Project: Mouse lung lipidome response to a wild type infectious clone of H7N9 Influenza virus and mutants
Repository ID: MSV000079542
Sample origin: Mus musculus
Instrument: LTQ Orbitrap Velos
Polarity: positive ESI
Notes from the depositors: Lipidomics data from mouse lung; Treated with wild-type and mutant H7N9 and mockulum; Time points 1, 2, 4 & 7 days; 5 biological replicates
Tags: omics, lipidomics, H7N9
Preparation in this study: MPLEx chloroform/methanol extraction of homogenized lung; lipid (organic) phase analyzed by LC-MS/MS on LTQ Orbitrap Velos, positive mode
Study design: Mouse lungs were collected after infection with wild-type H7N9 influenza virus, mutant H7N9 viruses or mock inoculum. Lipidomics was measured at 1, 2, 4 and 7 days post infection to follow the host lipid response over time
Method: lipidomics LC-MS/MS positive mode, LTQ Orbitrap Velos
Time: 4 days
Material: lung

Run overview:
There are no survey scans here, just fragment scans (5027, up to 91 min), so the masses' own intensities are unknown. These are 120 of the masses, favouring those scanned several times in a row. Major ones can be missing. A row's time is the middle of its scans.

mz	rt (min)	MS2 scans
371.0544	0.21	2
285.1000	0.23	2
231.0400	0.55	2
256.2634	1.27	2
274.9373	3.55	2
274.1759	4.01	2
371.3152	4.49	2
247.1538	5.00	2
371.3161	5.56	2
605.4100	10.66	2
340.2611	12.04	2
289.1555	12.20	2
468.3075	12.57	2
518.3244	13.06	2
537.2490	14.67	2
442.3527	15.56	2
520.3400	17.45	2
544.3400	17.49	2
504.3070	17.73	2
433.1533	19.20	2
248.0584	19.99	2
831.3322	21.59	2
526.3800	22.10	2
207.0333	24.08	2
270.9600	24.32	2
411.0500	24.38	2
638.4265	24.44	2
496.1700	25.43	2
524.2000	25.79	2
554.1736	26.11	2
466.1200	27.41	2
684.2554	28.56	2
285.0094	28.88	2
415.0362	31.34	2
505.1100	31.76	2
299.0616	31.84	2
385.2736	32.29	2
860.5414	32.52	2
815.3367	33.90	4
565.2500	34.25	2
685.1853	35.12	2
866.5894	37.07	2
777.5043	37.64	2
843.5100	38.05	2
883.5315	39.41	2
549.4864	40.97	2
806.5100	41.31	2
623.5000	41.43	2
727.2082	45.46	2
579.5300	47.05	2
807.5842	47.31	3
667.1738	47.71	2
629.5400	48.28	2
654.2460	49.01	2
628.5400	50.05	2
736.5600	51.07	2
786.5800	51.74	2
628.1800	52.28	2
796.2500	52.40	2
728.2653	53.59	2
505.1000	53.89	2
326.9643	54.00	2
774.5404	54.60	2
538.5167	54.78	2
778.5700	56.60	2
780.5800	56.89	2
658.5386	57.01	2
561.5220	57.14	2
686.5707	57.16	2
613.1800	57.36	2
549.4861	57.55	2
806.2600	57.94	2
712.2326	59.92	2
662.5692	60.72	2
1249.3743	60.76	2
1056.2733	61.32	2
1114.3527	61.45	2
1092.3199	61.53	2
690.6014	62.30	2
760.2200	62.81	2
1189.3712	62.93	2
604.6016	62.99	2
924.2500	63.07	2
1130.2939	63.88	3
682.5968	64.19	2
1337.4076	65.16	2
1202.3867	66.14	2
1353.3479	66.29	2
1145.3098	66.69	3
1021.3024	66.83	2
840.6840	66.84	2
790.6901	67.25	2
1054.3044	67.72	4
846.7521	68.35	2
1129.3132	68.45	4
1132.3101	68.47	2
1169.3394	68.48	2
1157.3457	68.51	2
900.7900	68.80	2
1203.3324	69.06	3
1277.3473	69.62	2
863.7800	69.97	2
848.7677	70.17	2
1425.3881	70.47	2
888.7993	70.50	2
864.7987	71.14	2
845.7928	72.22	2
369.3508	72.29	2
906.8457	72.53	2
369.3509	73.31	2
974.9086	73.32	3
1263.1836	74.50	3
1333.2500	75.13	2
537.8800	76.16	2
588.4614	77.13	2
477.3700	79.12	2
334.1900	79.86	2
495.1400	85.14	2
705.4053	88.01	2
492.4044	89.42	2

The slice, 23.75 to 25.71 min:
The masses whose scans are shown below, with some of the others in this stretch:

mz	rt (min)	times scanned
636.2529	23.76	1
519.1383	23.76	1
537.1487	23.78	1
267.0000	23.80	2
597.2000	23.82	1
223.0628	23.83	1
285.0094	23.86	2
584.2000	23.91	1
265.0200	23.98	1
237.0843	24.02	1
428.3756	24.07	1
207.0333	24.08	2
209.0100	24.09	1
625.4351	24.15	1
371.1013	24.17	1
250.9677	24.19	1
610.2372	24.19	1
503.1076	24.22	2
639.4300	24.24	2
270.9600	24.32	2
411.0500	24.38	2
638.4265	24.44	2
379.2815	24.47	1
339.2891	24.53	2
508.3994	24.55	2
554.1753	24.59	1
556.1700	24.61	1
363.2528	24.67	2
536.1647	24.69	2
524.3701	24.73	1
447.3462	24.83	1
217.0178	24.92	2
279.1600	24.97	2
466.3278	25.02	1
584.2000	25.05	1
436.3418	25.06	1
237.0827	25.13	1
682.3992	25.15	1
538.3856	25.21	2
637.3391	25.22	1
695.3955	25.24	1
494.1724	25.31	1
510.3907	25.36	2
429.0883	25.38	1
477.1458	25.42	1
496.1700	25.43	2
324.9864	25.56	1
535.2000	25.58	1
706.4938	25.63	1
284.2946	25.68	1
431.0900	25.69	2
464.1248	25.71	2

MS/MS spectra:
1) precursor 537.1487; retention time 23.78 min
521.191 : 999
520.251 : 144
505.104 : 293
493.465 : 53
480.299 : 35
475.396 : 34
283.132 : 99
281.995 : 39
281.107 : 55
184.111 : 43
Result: Likely siloxane background ion. A better scan would help confirm this. (p = 0.91)

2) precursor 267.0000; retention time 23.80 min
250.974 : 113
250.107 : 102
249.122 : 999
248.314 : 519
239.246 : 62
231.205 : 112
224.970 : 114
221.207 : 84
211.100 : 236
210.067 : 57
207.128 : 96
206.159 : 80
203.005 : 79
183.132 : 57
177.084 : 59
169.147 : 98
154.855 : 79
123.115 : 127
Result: Likely inorganic or metal-containing ion. A better scan would help confirm this. (p = 0.71)

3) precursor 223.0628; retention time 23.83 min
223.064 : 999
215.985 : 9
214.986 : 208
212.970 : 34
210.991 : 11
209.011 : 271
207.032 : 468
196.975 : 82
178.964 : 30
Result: Likely siloxane background ion. (p = 0.95)

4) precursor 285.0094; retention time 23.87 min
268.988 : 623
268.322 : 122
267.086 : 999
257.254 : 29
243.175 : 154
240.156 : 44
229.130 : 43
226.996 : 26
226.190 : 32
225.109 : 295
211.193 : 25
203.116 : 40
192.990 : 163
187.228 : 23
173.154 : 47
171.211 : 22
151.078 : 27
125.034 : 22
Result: Likely inorganic or metal-containing ion. A better scan would help confirm this. (p = 0.78)

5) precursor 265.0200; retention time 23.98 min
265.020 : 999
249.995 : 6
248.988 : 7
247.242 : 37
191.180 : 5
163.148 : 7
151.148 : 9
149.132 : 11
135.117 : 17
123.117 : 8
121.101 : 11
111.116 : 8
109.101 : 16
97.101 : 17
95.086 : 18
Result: No confident match or formula.

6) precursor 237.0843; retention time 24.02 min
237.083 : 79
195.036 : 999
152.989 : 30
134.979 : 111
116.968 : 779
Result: Probably not a sample metabolite as such: calcium adduct ion, CaC8H21O3S+. (p = 0.93)

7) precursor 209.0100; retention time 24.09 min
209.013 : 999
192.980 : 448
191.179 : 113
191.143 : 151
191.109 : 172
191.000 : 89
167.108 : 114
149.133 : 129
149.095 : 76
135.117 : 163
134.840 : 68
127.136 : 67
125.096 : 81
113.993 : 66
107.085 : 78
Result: Mass differences fit H2O to 191.000.

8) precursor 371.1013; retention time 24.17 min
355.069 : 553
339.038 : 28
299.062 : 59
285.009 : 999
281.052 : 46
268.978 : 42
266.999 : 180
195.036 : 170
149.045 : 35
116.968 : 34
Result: Likely siloxane background ion. (p = 0.95)

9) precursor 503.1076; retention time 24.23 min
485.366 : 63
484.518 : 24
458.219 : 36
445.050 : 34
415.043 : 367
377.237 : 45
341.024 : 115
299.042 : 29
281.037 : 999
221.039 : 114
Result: Likely siloxane background ion. A better scan would help confirm this. (p = 0.93)

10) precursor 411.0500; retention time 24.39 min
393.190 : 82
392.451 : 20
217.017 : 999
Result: Candidate ion formulas, none certain: C19H16NaO7S+ 0.30.

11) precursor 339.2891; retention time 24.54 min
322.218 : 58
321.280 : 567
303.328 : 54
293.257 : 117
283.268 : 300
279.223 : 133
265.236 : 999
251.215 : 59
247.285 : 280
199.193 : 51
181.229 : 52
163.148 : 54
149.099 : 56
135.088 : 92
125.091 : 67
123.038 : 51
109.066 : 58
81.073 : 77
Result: Composition C21H39O3+; not identified further. A better scan would help confirm this. Some main peaks are unassigned, so the spectrum may be mixed.

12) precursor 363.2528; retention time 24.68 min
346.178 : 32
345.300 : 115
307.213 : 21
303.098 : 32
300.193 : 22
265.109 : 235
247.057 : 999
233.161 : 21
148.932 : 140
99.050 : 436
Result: Composition C22H35O4+; not identified further. A better scan would help confirm this. Some main peaks are unassigned, so the spectrum may be mixed.

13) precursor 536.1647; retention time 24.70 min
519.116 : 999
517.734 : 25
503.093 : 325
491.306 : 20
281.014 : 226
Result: Likely siloxane background ion. A better scan would help confirm this. (p = 0.93)

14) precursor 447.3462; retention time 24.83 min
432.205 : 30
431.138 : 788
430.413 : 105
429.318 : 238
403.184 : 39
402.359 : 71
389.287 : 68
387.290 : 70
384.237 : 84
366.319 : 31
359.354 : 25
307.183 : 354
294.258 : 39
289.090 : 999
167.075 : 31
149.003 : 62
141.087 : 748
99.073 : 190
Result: Tentative composition C28H47O4+. Some main peaks are unassigned, so the spectrum may be mixed.

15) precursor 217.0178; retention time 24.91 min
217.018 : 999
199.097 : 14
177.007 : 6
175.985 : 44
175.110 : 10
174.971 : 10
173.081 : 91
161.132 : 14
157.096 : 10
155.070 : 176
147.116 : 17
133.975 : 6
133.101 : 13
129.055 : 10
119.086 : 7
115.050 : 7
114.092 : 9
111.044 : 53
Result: Fragments with one fitting formula: 129.055 C6H9O3+, 111.044 C6H7O2+.

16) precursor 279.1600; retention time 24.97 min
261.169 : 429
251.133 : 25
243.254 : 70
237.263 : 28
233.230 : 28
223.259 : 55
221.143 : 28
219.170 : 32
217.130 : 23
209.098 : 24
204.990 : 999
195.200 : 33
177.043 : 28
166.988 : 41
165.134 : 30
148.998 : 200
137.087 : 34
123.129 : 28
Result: Composition C16H23O4+; not identified further. A better scan would help confirm this. Some main peaks are unassigned, so the spectrum may be mixed.

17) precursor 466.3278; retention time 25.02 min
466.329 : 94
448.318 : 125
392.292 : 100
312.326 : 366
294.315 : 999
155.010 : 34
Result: Likely formula C23H48NO6P ([M+H]+, ion C23H49NO6P+). (p = 0.98). Likely class: Glycerophospholipids.
Annotated peaks:
- m/z 466.329 precursor
- m/z 448.318 C23H47NO5P+ (H2O lost)
- m/z 392.292 C20H43NO4P+ (C3H6O2 lost)
- m/z 312.326 C20H42NO+ (C3H7O5P lost)
- m/z 294.315 C20H40N+ (C3H9O6P lost)

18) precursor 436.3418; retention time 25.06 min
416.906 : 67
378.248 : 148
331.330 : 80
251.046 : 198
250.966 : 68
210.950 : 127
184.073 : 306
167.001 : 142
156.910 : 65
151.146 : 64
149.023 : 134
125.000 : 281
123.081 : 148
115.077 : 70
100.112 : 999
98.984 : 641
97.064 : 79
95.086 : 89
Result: Fragments with one fitting formula: 123.081 C8H11O+, 100.112 C6H14N+, 95.086 C7H11+.

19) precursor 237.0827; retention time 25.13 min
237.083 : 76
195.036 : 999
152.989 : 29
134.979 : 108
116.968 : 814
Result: Likely inorganic or metal-containing ion. (p = 0.93)

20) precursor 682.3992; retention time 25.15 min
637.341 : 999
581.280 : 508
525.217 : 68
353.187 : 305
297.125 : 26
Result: Mass differences fit C2H7N to 637.341.

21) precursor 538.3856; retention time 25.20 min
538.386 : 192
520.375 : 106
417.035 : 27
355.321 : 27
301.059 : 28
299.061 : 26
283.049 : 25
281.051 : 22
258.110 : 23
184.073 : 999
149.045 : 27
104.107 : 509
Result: LPC 19:0, C27H56NO7P, [M+H]+; lysophosphatidylcholine by its class-specific fragments.
Annotated peaks:
- m/z 538.386 precursor
- m/z 520.375 C27H55NO6P+ (H2O lost)
- m/z 184.073 C5H15NO4P+
- m/z 104.107 C5H14NO+

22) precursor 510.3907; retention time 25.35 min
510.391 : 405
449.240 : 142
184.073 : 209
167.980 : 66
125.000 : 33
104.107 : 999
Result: Likely the lipid LPC O-18:0 (C26H56NO6P, [M+H]+). (p = 0.74).
Annotated peaks:
- m/z 510.391 precursor
- m/z 184.073 C5H15NO4P+
- m/z 104.107 C5H14NO+

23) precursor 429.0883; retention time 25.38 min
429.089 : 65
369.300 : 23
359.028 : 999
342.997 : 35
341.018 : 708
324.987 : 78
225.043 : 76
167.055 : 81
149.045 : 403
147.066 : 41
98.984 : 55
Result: Likely siloxane background ion. (p = 0.95)

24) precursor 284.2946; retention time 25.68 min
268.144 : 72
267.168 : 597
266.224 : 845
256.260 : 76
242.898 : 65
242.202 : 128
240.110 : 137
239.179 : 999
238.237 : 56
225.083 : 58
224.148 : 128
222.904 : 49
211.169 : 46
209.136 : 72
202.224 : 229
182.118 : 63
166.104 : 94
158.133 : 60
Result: Tentative composition C18H38NO+.

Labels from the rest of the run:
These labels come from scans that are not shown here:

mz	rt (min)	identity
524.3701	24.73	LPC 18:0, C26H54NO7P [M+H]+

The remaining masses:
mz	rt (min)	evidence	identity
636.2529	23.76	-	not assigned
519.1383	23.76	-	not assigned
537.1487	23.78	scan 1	probably a siloxane background ion
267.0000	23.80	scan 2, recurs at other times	probably an inorganic or metal-containing ion (perhaps background, or a peak's tail)
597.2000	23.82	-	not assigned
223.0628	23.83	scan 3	probably a siloxane background ion
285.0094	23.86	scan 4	probably an inorganic or metal-containing ion
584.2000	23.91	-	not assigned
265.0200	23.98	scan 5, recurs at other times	not assigned (perhaps background, or a peak's tail)
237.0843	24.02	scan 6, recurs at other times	probably a calcium adduct ion (perhaps background, or a peak's tail)
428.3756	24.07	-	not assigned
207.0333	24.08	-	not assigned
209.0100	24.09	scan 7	not assigned
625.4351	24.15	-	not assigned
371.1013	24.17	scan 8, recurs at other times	probably a siloxane background ion (perhaps background, or a peak's tail)
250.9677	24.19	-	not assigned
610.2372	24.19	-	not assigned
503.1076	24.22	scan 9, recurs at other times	probably a siloxane background ion (perhaps background, or a peak's tail)
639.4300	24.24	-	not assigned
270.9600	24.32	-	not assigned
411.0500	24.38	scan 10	not assigned
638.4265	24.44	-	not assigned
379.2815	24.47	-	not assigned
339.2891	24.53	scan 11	probably C21H39O3+ (the spectrum may be mixed)
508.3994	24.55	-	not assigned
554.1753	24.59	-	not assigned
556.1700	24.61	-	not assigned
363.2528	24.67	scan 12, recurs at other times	probably C22H35O4+ (the spectrum may be mixed) (perhaps background, or a peak's tail)
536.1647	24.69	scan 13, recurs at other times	probably a siloxane background ion (perhaps background, or a peak's tail)
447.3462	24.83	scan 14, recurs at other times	tentatively C28H47O4+ (the spectrum may be mixed) (perhaps background, or a peak's tail)
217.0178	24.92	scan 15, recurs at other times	not assigned (perhaps background, or a peak's tail)
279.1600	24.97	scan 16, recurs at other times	probably C16H23O4+ (the spectrum may be mixed) (perhaps background, or a peak's tail)
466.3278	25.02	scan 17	probably C23H48NO6P [M+H]+
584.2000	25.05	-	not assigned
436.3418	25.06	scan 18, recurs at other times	not assigned (perhaps background, or a peak's tail)
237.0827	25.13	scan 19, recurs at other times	probably an inorganic or metal-containing ion (perhaps background, or a peak's tail)
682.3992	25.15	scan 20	not assigned
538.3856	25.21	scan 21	LPC 19:0, C27H56NO7P [M+H]+
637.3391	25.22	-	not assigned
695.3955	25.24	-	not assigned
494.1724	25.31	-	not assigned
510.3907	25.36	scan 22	likely LPC O-18:0, C26H56NO6P [M+H]+
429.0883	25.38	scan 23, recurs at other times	probably a siloxane background ion (perhaps background, or a peak's tail)
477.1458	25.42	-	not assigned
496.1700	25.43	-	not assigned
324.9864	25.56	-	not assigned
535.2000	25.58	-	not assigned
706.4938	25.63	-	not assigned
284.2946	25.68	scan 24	tentatively C18H38NO+
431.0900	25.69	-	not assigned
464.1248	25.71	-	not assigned